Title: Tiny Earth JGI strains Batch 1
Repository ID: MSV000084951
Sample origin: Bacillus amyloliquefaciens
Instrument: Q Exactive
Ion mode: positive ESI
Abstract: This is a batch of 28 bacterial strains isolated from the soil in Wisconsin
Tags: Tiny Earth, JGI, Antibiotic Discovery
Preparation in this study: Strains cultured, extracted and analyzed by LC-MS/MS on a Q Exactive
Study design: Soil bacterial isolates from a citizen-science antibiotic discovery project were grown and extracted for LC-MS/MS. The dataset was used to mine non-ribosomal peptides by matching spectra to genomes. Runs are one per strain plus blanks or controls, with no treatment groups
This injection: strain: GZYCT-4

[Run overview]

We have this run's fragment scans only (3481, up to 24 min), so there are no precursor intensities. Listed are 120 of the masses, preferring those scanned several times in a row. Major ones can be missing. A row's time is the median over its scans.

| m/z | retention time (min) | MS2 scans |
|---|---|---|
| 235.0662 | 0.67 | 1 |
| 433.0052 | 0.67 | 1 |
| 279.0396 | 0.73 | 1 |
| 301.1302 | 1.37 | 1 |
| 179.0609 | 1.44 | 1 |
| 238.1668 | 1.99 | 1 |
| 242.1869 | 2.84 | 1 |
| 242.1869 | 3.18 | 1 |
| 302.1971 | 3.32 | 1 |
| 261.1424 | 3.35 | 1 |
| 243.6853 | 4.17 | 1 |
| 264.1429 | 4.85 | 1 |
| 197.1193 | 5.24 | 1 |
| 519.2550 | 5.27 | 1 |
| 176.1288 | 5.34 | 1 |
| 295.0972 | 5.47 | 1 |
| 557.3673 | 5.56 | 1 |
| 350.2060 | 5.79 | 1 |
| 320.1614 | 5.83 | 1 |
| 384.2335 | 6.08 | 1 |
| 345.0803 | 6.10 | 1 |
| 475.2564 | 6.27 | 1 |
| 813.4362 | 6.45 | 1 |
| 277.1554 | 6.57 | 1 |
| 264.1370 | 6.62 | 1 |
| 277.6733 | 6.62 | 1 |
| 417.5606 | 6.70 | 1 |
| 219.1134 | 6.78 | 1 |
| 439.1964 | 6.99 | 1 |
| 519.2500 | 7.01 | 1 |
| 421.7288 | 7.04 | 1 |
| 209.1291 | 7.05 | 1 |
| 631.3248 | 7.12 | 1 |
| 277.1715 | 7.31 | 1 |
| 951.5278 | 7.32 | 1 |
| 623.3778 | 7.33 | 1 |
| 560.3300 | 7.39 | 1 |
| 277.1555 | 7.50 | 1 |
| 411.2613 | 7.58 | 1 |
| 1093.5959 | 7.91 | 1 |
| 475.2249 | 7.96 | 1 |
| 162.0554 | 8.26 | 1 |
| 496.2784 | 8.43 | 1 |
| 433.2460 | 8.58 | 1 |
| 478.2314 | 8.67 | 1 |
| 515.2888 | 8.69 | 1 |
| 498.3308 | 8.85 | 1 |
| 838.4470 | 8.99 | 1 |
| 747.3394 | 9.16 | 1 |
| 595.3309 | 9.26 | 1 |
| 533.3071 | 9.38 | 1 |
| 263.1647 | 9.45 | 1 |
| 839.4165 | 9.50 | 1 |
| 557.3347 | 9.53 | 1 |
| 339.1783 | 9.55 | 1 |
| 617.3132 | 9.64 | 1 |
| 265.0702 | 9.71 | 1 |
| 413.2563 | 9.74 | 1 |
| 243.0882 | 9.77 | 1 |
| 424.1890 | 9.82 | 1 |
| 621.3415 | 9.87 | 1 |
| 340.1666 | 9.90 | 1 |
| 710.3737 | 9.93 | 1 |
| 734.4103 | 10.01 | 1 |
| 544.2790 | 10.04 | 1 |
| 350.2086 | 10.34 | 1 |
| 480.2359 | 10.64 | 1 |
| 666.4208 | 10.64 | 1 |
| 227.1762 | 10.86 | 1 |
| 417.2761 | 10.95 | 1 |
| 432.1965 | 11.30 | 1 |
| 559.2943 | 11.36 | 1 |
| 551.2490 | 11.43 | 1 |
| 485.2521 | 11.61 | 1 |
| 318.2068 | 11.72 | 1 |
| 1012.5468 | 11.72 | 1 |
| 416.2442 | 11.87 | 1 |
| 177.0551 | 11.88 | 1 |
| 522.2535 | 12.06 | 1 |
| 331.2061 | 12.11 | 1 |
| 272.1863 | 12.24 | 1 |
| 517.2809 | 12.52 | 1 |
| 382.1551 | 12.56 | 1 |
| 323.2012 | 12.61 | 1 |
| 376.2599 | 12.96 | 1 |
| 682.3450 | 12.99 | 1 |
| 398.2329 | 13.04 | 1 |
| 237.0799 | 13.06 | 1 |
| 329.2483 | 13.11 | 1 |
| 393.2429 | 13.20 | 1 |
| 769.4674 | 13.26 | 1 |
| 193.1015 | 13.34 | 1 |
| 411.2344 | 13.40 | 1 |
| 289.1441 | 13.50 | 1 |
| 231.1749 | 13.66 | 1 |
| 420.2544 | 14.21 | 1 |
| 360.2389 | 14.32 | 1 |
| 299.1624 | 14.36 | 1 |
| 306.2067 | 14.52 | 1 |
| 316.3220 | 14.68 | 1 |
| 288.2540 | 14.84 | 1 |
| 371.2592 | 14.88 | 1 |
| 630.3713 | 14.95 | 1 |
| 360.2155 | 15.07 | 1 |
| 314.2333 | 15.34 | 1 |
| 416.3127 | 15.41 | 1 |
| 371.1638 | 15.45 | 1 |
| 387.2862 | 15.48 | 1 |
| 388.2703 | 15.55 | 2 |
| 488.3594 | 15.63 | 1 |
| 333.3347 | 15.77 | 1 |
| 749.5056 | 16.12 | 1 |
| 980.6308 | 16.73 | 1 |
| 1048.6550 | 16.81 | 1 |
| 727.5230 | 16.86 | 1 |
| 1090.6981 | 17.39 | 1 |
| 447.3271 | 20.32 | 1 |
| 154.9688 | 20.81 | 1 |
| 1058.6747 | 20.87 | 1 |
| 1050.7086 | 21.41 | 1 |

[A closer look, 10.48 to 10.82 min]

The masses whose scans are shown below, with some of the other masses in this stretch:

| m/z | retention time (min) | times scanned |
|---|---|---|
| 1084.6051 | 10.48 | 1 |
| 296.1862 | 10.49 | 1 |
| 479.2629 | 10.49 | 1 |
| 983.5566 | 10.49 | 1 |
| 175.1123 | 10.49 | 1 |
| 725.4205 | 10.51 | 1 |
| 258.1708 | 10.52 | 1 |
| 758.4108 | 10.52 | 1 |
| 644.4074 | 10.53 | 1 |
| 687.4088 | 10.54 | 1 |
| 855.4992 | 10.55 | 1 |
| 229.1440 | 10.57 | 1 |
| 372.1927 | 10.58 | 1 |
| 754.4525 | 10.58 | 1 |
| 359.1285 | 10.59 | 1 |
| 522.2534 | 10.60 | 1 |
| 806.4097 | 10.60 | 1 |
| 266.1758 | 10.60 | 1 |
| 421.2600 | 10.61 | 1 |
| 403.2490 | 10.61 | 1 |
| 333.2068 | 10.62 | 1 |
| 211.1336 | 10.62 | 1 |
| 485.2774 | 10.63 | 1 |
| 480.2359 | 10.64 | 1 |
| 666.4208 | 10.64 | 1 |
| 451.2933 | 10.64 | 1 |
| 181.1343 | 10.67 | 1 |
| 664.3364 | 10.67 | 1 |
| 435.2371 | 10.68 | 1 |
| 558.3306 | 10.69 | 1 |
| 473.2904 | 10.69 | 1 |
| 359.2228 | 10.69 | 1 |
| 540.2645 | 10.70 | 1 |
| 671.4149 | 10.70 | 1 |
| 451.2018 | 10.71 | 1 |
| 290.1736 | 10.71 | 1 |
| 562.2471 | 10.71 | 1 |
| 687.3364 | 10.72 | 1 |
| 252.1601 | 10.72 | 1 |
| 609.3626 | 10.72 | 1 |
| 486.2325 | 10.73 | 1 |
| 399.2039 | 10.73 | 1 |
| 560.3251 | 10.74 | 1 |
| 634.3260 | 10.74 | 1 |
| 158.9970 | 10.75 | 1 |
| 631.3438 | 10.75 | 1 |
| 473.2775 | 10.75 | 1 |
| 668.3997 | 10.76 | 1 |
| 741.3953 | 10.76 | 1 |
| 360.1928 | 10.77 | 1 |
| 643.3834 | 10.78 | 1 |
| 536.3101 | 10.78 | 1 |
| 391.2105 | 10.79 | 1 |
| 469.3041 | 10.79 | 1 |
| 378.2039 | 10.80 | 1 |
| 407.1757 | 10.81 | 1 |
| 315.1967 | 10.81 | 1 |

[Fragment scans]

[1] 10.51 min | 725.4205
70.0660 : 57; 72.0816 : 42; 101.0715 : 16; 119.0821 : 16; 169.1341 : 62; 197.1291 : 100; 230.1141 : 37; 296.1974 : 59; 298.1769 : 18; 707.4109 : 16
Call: Ion C33H57N8O10+, likely [M+H]+ of C33H56N8O10; structure open. Estimated probability 0.80. Likely class: Carboxylic acids and derivatives.
Peaks:
- 70.0660 C4H8N+
- 72.0816 C4H10N+
- 101.0715 C4H9N2O+
- 119.0821 C4H11N2O2+
- 169.1341 C9H17N2O+
- 197.1291 C10H17N2O2+
- 230.1141 C9H16N3O4+
- 296.1974 C15H26N3O3+
- 298.1769 C14H24N3O4+
- 707.4109 C33H55N8O9+ loss of H2O

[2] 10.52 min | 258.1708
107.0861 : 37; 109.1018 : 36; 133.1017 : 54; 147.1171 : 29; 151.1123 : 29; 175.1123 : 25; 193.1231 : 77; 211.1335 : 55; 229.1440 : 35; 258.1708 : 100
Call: Ion formula probably C13H24NO4+. Estimated probability 0.80.
Peaks:
- 107.0861 C8H11+ loss of C5H13NO4
- 109.1018 C8H13+ loss of C5H11NO4
- 133.1017 C10H13+
- 147.1171 C11H15+
- 151.1123 C10H15O+ loss of C3H9NO3
- 175.1123 C12H15O+
- 193.1231 C12H17O2+
- 211.1335 C12H19O3+ loss of CH5NO
- 229.1440 C12H21O4+ loss of CH3N
- 258.1708 precursor

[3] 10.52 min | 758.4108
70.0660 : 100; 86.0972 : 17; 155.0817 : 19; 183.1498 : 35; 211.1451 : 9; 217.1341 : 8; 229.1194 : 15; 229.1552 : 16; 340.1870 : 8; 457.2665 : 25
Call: Ion C37H56N7O10+, likely [M+H]+ of C37H55N7O10; structure open. Estimated probability 0.75. Likely class: Polypeptides.
Peaks:
- 70.0660 C4H8N+
- 86.0972 C5H12N+
- 155.0817 C7H11N2O2+
- 183.1498 C10H19N2O+
- 211.1451 C11H19N2O2+
- 217.1341 C13H17N2O+
- 229.1194 C10H17N2O4+
- 229.1552 C11H21N2O3+
- 457.2665 C21H37N4O7+

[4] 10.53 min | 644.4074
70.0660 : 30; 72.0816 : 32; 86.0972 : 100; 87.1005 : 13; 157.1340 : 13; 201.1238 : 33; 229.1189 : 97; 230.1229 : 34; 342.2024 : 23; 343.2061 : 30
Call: Ion formula probably C30H55N6O9+. The selected precursor is its M+1 isotope peak. Estimated probability 0.74.

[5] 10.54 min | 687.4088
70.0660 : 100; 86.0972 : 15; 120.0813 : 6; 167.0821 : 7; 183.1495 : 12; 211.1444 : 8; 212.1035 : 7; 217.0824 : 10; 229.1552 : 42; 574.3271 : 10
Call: Ion C35H55N6O8+, likely [M+H]+ of C35H54N6O8; structure open. Estimated probability 0.92.
Peaks:
- 70.0660 C4H8N+
- 86.0972 C5H12N+
- 120.0813 C8H10N+
- 167.0821 C8H11N2O2+
- 183.1495 C10H19N2O+
- 211.1444 C11H19N2O2+
- 212.1035 C9H14N3O3+
- 217.0824 C8H13N2O5+
- 229.1552 C11H21N2O3+

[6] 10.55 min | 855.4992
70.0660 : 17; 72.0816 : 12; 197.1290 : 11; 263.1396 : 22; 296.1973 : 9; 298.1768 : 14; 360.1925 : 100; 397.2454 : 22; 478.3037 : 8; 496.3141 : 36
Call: Tentatively CC(C)C(NC(=O)C(NC(=O)C1CCCN1C(=O)C(N)C(C)O)C(C)C)C(=O)NC(C(=O)N1CCCC1C(=O)N1CCCC1C(=O)NC(Cc1ccccc1)C(=O)O)C(C)C or a related isomer (C43H66N8O10, [M+H]+). Estimated probability 0.63. Likely class: Polypeptides.
Peaks:
- 70.0660 C4H8N+
- 72.0816 C4H10N+
- 197.1290 C10H17N2O2+
- 263.1396 C14H19N2O3+
- 296.1973 C15H26N3O3+
- 298.1768 C14H24N3O4+
- 360.1925 C19H26N3O4+

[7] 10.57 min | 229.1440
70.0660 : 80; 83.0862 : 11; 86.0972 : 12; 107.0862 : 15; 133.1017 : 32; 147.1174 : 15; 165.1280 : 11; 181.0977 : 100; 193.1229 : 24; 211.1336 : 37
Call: Mass differences fit H2O to 211.1336, 2 H2O to 193.1229, CH2O2 + H2O to 165.1280, C6H10O4 to 83.0862. By mass alone: 165.1280 C11H17O+, 107.0862 C8H11+, 86.0972 C5H12N+, 83.0862 C6H11+.

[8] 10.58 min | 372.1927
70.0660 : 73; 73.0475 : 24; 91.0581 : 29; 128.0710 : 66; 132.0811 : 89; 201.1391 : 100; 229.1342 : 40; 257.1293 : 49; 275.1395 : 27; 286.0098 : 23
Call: Ion C20H26N3O4+, likely [M+H]+ of C20H25N3O4; structure open. Estimated probability 0.86. Likely class: Carboxylic acids and derivatives.
Peaks:
- 70.0660 C4H8N+
- 128.0710 C6H10NO2+
- 132.0811 C9H10N+
- 201.1391 C13H17N2+ loss of C7H9NO4
- 229.1342 C14H17N2O+ loss of C6H9NO3
- 257.1293 C15H17N2O2+ loss of C5H9NO2
- 275.1395 C15H19N2O3+ loss of C5H7NO
Structure candidates for C20H25N3O4 [M+H]+, most likely first:
- O=C(O)C1CCCN1C(=O)C(Cc1ccccc1)N1CN2CCCC2C1=O (in silico): 10%
- none of these: 90%

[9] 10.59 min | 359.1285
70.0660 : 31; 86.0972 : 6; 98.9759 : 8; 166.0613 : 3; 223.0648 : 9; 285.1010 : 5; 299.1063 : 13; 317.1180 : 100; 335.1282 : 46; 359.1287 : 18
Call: Mass differences fit C2H2O to 317.1180. By mass alone: 86.0972 C5H12N+.

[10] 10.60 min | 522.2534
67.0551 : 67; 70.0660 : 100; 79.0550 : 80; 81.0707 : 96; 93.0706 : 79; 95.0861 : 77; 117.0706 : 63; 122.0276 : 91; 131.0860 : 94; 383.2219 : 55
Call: Ion formula probably C27H40NO7S+. Estimated probability 0.74.
Peaks:
- 67.0551 C5H7+
- 70.0660 C4H8N+
- 79.0550 C6H7+
- 81.0707 C6H9+
- 93.0706 C7H9+
- 95.0861 C7H11+
- 117.0706 C9H9+
- 122.0276 C3H8NO2S+
- 131.0860 C10H11+

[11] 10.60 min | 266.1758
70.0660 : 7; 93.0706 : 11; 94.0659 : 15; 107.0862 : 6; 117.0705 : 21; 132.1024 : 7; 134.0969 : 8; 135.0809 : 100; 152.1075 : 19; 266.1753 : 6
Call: Ion formula C15H24NO3+; adduct and structure open. Estimated probability 1.00.
Peaks:
- 70.0660 C4H8N+ loss of C11H16O3
- 93.0706 C7H9+ loss of C8H15NO3
- 94.0659 C6H8N+ loss of C9H16O3
- 107.0862 C8H11+ loss of C7H13NO3
- 117.0705 C9H9+ loss of C6H15NO3
- 132.1024 C6H14NO2+ loss of C9H10O
- 134.0969 C9H12N+ loss of C6H12O3
- 135.0809 C9H11O+ loss of C6H13NO2
- 152.1075 C9H14NO+ loss of C6H10O2
- 266.1753 precursor

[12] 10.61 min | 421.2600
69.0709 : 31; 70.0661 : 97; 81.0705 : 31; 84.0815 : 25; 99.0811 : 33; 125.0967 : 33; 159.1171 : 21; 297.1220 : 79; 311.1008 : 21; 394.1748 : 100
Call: By mass alone: 159.1171 C12H15+, 125.0967 C8H13O+, 99.0811 C6H11O+, 84.0815 C5H10N+, 81.0705 C6H9+. Commonly read as 84.0815 (lysine or pipecolate immonium), though other structures fit.

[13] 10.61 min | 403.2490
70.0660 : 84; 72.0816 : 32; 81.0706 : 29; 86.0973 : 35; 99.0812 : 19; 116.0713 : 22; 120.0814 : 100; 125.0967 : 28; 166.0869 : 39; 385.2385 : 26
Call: Mass differences fit H2O to 385.2385. By mass alone: 166.0869 C9H12NO2+, 125.0967 C8H13O+, 120.0814 C8H10N+, 116.0713 C5H10NO2+, 99.0812 C6H11O+, 81.0706 C6H9+. Commonly read as 120.0814 (phenylalanine immonium), though other structures fit.

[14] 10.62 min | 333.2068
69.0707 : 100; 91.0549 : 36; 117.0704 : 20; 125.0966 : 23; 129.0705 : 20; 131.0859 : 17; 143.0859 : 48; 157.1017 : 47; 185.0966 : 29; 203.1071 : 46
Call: By mass alone: 157.1017 C12H13+, 143.0859 C11H11+, 131.0859 C10H11+, 129.0705 C10H9+, 125.0966 C8H13O+, 117.0704 C9H9+, 91.0549 C7H7+. Commonly read as 91.0549 (benzyl or tropylium), though other structures fit.

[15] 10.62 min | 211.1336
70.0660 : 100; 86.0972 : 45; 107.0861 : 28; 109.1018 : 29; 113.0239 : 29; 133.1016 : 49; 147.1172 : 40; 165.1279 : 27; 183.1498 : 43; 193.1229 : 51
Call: Mass differences fit H2O to 193.1229, CH2O2 to 165.1279, CH2O2 + H2O to 147.1172. By mass alone: 165.1279 C11H17O+, 147.1172 C11H15+, 133.1016 C10H13+, 113.0239 C5H5O3+, 109.1018 C8H13+, 107.0861 C8H11+, 86.0972 C5H12N+. Commonly read as 86.0972 (leucine or isoleucine immonium), though other structures fit.

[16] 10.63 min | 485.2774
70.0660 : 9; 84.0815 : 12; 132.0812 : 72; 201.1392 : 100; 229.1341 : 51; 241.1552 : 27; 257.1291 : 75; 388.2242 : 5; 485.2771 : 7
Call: Ion C26H37N4O5+, likely [M+H]+ of C26H36N4O5; structure open. Estimated probability 0.94. Likely class: Carboxylic acids and derivatives.
Peaks:
- 70.0660 C4H8N+
- 84.0815 C5H10N+
- 132.0812 C9H10N+
- 201.1392 C13H17N2+
- 229.1341 C14H17N2O+
- 241.1552 C12H21N2O3+
- 257.1291 C15H17N2O2+
- 388.2242 C21H30N3O4+ loss of C5H7NO
- 485.2771 precursor

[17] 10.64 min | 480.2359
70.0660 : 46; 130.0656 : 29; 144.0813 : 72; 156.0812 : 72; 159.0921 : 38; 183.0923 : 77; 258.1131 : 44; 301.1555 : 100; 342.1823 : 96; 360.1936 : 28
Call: Ion C23H34N3O8+, likely [M+H]+ of C23H33N3O8; structure open. Estimated probability 0.96. Likely class: Carboxylic acids and derivatives.
Peaks:
- 70.0660 C4H8N+
- 130.0656 C9H8N+
- 144.0813 C10H10N+
- 156.0812 C11H10N+
- 159.0921 C10H11N2+
- 183.0923 C12H11N2+
- 258.1131 C15H16NO3+
- 301.1555 C17H21N2O3+ loss of C6H13NO5
- 342.1823 C19H24N3O3+ loss of C4H10O5
- 360.1936 C19H26N3O4+ loss of C4H8O4

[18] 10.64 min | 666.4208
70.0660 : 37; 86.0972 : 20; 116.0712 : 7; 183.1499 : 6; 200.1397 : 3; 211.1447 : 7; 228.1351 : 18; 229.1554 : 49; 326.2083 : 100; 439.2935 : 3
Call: Ion formula probably C32H56N7O8+. Estimated probability 0.73. Likely class: Polypeptides.
Peaks:
- 70.0660 C4H8N+
- 86.0972 C5H12N+
- 116.0712 C5H10NO2+
- 183.1499 C10H19N2O+
- 211.1447 C11H19N2O2+
- 228.1351 C10H18N3O3+
- 229.1554 C11H21N2O3+
- 326.2083 C16H28N3O4+

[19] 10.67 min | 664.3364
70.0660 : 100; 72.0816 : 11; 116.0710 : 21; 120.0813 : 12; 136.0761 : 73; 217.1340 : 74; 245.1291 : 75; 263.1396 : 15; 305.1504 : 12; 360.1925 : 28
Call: Ion C35H46N5O8+, likely [M+H]+ of C35H45N5O8; structure open. Estimated probability 0.99. Likely class: Carboxylic acids and derivatives.
Peaks:
- 70.0660 C4H8N+
- 72.0816 C4H10N+
- 116.0710 C5H10NO2+
- 120.0813 C8H10N+
- 136.0761 C8H10NO+
- 217.1340 C13H17N2O+
- 245.1291 C14H17N2O2+
- 263.1396 C14H19N2O3+
- 305.1504 C16H21N2O4+
- 360.1925 C19H26N3O4+
Structure candidates for C35H45N5O8 [M+H]+, most likely first:
- CC(=O)NC(C(=O)NC(Cc1ccc(O)cc1)C(=O)N1CCCC1C(=O)NC(Cc1ccccc1)C(=O)N1CCCC1C(=O)O)C(C)C (in silico): 13%
- none of these: 87%

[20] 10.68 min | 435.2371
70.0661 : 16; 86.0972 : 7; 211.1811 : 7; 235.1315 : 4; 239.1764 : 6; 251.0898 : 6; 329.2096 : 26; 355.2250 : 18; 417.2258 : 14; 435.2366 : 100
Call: By mass alone: 86.0972 C5H12N+. Commonly read as 86.0972 (leucine or isoleucine immonium), though other structures fit.

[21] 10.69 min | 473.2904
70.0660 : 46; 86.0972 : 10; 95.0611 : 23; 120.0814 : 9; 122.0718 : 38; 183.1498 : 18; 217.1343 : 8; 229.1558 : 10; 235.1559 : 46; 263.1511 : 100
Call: By mass alone: 122.0718 C6H8N3+, 120.0814 C8H10N+, 95.0611 C5H7N2+, 86.0972 C5H12N+.

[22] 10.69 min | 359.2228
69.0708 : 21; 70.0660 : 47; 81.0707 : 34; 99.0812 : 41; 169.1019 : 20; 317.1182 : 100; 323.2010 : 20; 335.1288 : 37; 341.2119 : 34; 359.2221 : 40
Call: Mass differences fit H2O to 341.2119, 2 H2O to 323.2010. By mass alone: 169.1019 C13H13+, 99.0812 C6H11O+.

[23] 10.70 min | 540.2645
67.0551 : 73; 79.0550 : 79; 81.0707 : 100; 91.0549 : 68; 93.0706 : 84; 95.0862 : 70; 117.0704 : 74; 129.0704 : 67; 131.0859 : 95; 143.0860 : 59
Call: Ion formula probably C27H42NO8S+. Estimated probability 0.55.
Peaks:
- 67.0551 C5H7+
- 79.0550 C6H7+
- 81.0707 C6H9+
- 91.0549 C7H7+
- 93.0706 C7H9+
- 95.0862 C7H11+
- 117.0704 C9H9+
- 129.0704 C10H9+
- 131.0859 C10H11+
- 143.0860 C11H11+

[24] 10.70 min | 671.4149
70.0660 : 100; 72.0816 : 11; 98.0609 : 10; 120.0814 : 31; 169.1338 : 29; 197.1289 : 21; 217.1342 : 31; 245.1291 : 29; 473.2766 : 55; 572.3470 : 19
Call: Tentatively CC(C)CC(NC(=O)C(Cc1ccccc1)NC(=O)C1CCCN1C(=O)C1CCCN1C(=O)C(NC(=O)C(N)C(C)C)C(C)C)C(=O)O or a related isomer (C35H54N6O7, [M+H]+). Estimated probability 0.57. Likely class: Polypeptides.
Peaks:
- 70.0660 C4H8N+
- 72.0816 C4H10N+
- 98.0609 C5H8NO+
- 120.0814 C8H10N+
- 169.1338 C9H17N2O+
- 197.1289 C10H17N2O2+
- 217.1342 C13H17N2O+
- 245.1291 C14H17N2O2+
- 473.2766 C25H37N4O5+ loss of C10H18N2O2
- 572.3470 C30H46N5O6+ loss of C5H9NO

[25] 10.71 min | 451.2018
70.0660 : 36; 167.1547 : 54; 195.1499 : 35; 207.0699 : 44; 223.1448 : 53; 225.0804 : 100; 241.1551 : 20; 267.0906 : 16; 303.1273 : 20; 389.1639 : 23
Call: By mass alone: 167.1547 C10H19N2+.

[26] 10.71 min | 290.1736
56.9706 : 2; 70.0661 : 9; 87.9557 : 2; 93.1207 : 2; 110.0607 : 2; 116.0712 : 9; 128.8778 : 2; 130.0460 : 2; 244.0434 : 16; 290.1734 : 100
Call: Ion formula C15H25NNaO3+; adduct and structure open. Another ion of the same compound would help confirm this.

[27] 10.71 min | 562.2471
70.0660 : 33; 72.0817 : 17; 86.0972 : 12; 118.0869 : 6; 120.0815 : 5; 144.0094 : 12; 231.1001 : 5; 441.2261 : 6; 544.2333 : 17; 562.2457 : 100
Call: By mass alone: 120.0815 C8H10N+, 118.0869 C5H12NO2+, 86.0972 C5H12N+. Commonly read as 86.0972 (leucine or isoleucine immonium), though other structures fit.

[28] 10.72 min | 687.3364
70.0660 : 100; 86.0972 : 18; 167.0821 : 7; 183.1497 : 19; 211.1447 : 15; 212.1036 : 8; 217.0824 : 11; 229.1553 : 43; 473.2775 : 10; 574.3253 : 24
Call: By mass alone: 167.0821 C8H11N2O2+, 86.0972 C5H12N+. Commonly read as 86.0972 (leucine or isoleucine immonium), though other structures fit.

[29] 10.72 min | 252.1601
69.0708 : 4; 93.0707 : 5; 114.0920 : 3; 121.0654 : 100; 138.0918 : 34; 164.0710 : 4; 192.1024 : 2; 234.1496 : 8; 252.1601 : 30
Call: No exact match. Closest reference: 3-hydroxypentanoyl tyramine, CCC(O)CC(=O)NCCc1ccc(O)cc1 ([M+H]+ 238.1438), shifted by +14.0157 (+CH2). Likely C14H21NO3, observed as [M+H]+. Most simply one more CH2 (methylated form or homolog), position undetermined.
Peaks:
- 69.0708 C5H9+ loss of C9H13NO3
- 93.0707 C7H9+ loss of C7H13NO3
- 114.0920 C6H12NO+ loss of C8H10O2
- 121.0654 C8H9O+ loss of C6H13NO2
- 138.0918 C8H12NO+ loss of C6H10O2
- 164.0710 C9H10NO2+ loss of C5H12O
- 234.1496 C14H20NO2+ loss of H2O
- 252.1601 precursor

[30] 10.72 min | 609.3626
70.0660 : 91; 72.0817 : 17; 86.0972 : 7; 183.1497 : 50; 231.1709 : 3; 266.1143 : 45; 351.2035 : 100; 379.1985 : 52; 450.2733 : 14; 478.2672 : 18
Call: Ion C29H49N6O8+, likely [M+H]+ of C29H48N6O8; structure open. Estimated probability 0.73.
Peaks:
- 70.0660 C4H8N+
- 72.0817 C4H10N+
- 86.0972 C5H12N+
- 183.1497 C10H19N2O+
- 266.1143 C12H16N3O4+
- 379.1985 C18H27N4O5+
- 450.2733 C22H36N5O5+ loss of C7H13NO3
- 478.2672 C23H36N5O6+ loss of C6H13NO2

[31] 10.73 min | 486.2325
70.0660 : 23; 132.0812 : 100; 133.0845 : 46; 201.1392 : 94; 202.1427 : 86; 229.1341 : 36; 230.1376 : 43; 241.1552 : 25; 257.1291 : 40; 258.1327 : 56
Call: By mass alone: 132.0812 C9H10N+.

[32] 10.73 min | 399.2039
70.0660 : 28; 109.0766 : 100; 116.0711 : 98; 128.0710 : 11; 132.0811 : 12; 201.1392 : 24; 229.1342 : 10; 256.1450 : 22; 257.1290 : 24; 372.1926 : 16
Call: Ion C21H27N4O4+, likely [M+H]+ of C21H26N4O4; structure open. Estimated probability 0.98.
Peaks:
- 70.0660 C4H8N+
- 109.0766 C6H9N2+
- 116.0711 C5H10NO2+
- 128.0710 C6H10NO2+
- 132.0811 C9H10N+
- 201.1392 C13H17N2+ loss of C8H10N2O4
- 229.1342 C14H17N2O+ loss of C7H10N2O3
- 256.1450 C15H18N3O+ loss of C6H9NO3
- 257.1290 C15H17N2O2+ loss of C6H10N2O2
- 372.1926 C20H26N3O4+ loss of HCN
Structure candidates for C21H26N4O4 [M+H]+, most likely first:
- N#CCN1CCCC1C(=O)NC(Cc1ccccc1)C(=O)N1CCCC1C(=O)O (in silico): 17%
- none of these: 83%

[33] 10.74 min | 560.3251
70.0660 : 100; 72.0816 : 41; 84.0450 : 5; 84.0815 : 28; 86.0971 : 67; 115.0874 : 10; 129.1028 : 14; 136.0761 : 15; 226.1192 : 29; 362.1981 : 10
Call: By mass alone: 136.0761 C8H10NO+, 129.1028 C6H13N2O+, 115.0874 C5H11N2O+, 86.0971 C5H12N+, 84.0815 C5H10N+, 84.0450 C4H6NO+. Commonly read as 86.0971 (leucine or isoleucine immonium), 84.0815 (lysine or pipecolate immonium), though other structures fit.

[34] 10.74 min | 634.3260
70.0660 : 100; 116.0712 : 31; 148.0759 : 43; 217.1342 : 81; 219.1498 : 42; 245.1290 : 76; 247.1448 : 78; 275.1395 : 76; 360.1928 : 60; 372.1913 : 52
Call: By mass alone: 148.0759 C9H10NO+, 116.0712 C5H10NO2+.

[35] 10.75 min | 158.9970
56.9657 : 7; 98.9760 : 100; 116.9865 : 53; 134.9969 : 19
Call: Likely inorganic or metal-containing ion. Estimated probability 0.80.

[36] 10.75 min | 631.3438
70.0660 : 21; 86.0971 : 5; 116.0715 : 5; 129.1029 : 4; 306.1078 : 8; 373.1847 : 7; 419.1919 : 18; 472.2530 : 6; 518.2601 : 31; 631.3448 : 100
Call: Elutes with scan 30, and together they fit one molecule, C29H48N6O8, as [M+H]+ there and [M+Na]+ here. That would make the ion C29H48N6NaO8+.
Peaks:
- 70.0660 C4H8N+
- 86.0971 C5H12N+
- 116.0715 C5H10NO2+
- 129.1029 C6H13N2O+
- 306.1078 C12H17N3NaO5+
- 419.1919 C18H28N4NaO6+
- 518.2601 C23H37N5NaO7+ loss of C6H11NO
- 631.3448 precursor

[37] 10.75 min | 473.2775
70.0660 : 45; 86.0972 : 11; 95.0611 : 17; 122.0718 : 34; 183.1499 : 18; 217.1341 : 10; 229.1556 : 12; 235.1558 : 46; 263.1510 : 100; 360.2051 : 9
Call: Ion C25H37N4O5+, likely [M+H]+ of C25H36N4O5; structure open. Estimated probability 0.90. Likely class: Polypeptides.
Peaks:
- 70.0660 C4H8N+
- 86.0972 C5H12N+
- 95.0611 C5H7N2+
- 122.0718 C6H8N3+
- 183.1499 C10H19N2O+
- 217.1341 C13H17N2O+
- 229.1556 C11H21N2O3+
- 263.1510 C13H19N4O2+
Structure candidates for C25H36N4O5 [M+H]+, most likely first:
- CCC(C)C(NC(=O)C1CCCN1C(=O)C(Cc1ccccc1)NC(=O)C1CCCN1)C(=O)O (in silico): 10%
- CC(C)CC(NC(=O)C1CCCN1C(=O)C(Cc1ccccc1)NC(=O)C1CCCN1)C(=O)O (in silico): 3%
- none of these: 87%

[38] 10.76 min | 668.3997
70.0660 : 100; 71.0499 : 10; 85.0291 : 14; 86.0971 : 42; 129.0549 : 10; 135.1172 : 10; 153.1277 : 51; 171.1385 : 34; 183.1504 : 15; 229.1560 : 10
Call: By mass alone: 171.1385 C10H19O2+, 153.1277 C10H17O+, 135.1172 C10H15+, 129.0549 C6H9O3+, 86.0971 C5H12N+, 85.0291 C4H5O2+, 71.0499 C4H7O+. Commonly read as 86.0971 (leucine or isoleucine immonium), though other structures fit.

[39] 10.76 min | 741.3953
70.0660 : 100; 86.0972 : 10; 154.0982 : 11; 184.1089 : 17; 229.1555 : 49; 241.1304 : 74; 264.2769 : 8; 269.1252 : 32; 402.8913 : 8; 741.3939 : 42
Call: By mass alone: 154.0982 C7H12N3O+, 86.0972 C5H12N+.

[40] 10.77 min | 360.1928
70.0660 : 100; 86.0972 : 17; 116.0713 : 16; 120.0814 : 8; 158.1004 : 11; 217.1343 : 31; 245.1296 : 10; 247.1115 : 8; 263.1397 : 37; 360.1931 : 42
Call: Ion formula C19H26N3O4+; adduct and structure open. Estimated probability 1.00. Likely class: Polypeptides. May be an in-source fragment.
Peaks:
- 70.0660 C4H8N+
- 86.0972 C5H12N+
- 116.0713 C5H10NO2+
- 120.0814 C8H10N+
- 217.1343 C13H17N2O+ loss of C6H9NO3
- 245.1296 C14H17N2O2+ loss of C5H9NO2
- 263.1397 C14H19N2O3+ loss of C5H7NO
- 360.1931 precursor

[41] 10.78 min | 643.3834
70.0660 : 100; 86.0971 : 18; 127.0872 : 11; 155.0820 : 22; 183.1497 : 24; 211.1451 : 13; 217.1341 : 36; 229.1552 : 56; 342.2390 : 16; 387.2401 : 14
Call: Tentatively CCC(C)C(NC(=O)C1CCCN1C(=O)C(Cc1ccccc1)NC(=O)C1CCCN1C(=O)CN)C(=O)NC(CC(C)C)C(=O)O or a related isomer (C33H50N6O7, [M+H]+). Estimated probability 0.50.
Peaks:
- 70.0660 C4H8N+
- 86.0971 C5H12N+
- 127.0872 C6H11N2O+
- 155.0820 C7H11N2O2+
- 183.1497 C10H19N2O+
- 211.1451 C11H19N2O2+
- 217.1341 C13H17N2O+
- 229.1552 C11H21N2O3+
Structure candidates for C33H50N6O7 [M+H]+, most likely first:
- CCC(C)C(NC(=O)C1CCCN1C(=O)C(Cc1ccccc1)NC(=O)C1CCCN1C(=O)CN)C(=O)NC(CC(C)C)C(=O)O: 16%
- CCC(C)C(NC(=O)C(NC(=O)C1CCCN1C(=O)C(Cc1ccccc1)NC(=O)C1CCCN1C(=O)CN)C(C)CC)C(=O)O: 12%
- none of these: 72%

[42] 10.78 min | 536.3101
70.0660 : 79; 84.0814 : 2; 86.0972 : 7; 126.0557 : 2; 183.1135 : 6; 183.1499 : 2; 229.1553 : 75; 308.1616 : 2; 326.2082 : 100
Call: Ion C26H42N5O7+, likely [M+H]+ of C26H41N5O7; structure open. Estimated probability 1.00. Likely class: Polypeptides.
Peaks:
- 70.0660 C4H8N+
- 86.0972 C5H12N+
- 183.1135 C9H15N2O2+
- 229.1553 C11H21N2O3+
- 326.2082 C16H28N3O4+
Structure candidates for C26H41N5O7 [M+H]+, most likely first:
- CC(C)CC(NC(=O)C1CCCN1C(=O)C1CCCN1C(=O)C(NC(=O)C1CCC(=O)N1)C(C)C)C(=O)O (in silico): 8%
- CCC(C)C(NC(=O)C1CCCN1C(=O)C1CCCN1C(=O)C(NC(=O)C1CCC(=O)N1)C(C)C)C(=O)O (in silico): 5%
- none of these: 87%

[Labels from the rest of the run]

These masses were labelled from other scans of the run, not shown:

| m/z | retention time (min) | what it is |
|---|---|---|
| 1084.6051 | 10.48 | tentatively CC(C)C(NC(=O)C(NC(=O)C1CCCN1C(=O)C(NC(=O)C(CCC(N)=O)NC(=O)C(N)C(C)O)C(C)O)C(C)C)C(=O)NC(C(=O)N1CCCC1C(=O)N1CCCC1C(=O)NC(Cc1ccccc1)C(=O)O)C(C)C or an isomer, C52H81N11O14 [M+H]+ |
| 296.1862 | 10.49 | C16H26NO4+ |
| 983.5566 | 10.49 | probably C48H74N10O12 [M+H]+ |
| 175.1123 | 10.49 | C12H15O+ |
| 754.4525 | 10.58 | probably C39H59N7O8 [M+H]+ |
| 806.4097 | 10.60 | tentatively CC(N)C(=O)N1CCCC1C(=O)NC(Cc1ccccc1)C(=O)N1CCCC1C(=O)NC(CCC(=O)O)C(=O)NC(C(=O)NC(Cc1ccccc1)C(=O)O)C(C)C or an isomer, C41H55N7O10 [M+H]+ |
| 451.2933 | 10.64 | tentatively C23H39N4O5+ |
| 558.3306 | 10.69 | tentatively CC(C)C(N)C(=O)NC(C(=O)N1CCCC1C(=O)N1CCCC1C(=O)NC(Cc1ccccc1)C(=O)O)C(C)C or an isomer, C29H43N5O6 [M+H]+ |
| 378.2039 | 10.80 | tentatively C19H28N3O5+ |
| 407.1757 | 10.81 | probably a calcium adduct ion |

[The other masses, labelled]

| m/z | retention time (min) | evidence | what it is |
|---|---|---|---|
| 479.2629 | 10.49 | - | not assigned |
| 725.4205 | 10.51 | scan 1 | probably C33H56N8O10 [M+H]+ |
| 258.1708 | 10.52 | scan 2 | tentatively C13H24NO4+ |
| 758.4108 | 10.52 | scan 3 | probably C37H55N7O10 [M+H]+ |
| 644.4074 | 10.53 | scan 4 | perhaps an isotope peak of C30H55N6O9+ |
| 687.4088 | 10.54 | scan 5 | probably C35H54N6O8 [M+H]+ |
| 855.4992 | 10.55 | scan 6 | tentatively CC(C)C(NC(=O)C(NC(=O)C1CCCN1C(=O)C(N)C(C)O)C(C)C)C(=O)NC(C(=O)N1CCCC1C(=O)N1CCCC1C(=O)NC(Cc1ccccc1)C(=O)O)C(C)C or an isomer, C43H66N8O10 [M+H]+ |
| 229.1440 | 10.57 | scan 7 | not assigned |
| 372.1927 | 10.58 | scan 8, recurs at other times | probably C20H25N3O4 [M+H]+ (perhaps background, or a peak's tail) |
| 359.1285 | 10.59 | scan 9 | not assigned |
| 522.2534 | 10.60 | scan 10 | tentatively C27H40NO7S+ |
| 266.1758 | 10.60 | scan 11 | C15H24NO3+ |
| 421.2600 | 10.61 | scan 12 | not assigned |
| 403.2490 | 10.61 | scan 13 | not assigned |
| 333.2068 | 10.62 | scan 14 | not assigned |
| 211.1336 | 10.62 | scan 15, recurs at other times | not assigned (perhaps background, or a peak's tail) |
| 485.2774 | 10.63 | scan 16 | probably C26H36N4O5 [M+H]+ |
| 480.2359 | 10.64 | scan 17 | probably C23H33N3O8 [M+H]+ |
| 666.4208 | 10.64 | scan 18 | tentatively C32H56N7O8+ |
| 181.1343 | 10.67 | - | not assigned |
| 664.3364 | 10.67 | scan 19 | probably C35H45N5O8 [M+H]+ |
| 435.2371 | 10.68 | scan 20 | not assigned |
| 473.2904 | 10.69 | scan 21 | not assigned |
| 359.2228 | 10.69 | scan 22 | not assigned |
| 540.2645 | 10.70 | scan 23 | tentatively C27H42NO8S+ |
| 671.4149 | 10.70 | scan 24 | tentatively CC(C)CC(NC(=O)C(Cc1ccccc1)NC(=O)C1CCCN1C(=O)C1CCCN1C(=O)C(NC(=O)C(N)C(C)C)C(C)C)C(=O)O or an isomer, C35H54N6O7 [M+H]+ |
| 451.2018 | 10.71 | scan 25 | not assigned |
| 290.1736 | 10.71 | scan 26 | probably C15H25NNaO3+ |
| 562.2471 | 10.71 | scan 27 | not assigned |
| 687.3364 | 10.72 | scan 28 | not assigned |
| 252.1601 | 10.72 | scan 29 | probably C14H21NO3 [M+H]+ |
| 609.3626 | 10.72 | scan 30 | probably C29H48N6O8 [M+H]+ |
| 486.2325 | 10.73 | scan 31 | not assigned |
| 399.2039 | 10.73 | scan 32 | probably C21H26N4O4 [M+H]+ |
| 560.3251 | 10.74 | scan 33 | not assigned |
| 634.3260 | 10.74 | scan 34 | not assigned |
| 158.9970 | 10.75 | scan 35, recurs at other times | probably an inorganic or metal-containing ion (perhaps background, or a peak's tail) |
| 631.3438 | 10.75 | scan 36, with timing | probably [M+Na]+ of the molecule that gives 609.3626 (C29H48N6O8) |
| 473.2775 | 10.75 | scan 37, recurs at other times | probably C25H36N4O5 [M+H]+ (perhaps background, or a peak's tail) |
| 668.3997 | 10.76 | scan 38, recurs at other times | not assigned (perhaps background, or a peak's tail) |
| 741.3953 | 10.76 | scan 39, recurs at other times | not assigned (perhaps background, or a peak's tail) |
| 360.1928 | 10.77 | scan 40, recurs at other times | C19H26N3O4+ (perhaps background, or a peak's tail) |
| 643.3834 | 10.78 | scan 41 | tentatively CCC(C)C(NC(=O)C1CCCN1C(=O)C(Cc1ccccc1)NC(=O)C1CCCN1C(=O)CN)C(=O)NC(CC(C)C)C(=O)O or an isomer, C33H50N6O7 [M+H]+ |
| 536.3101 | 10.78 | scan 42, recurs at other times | probably C26H41N5O7 [M+H]+ (perhaps background, or a peak's tail) |
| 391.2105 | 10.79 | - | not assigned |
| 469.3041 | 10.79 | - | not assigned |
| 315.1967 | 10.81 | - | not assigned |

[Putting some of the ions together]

- At 10.72 min, 2 masses probably come from one molecule, C29H48N6O8: 609.3626 [M+H]+ and 631.3438 [M+Na]+.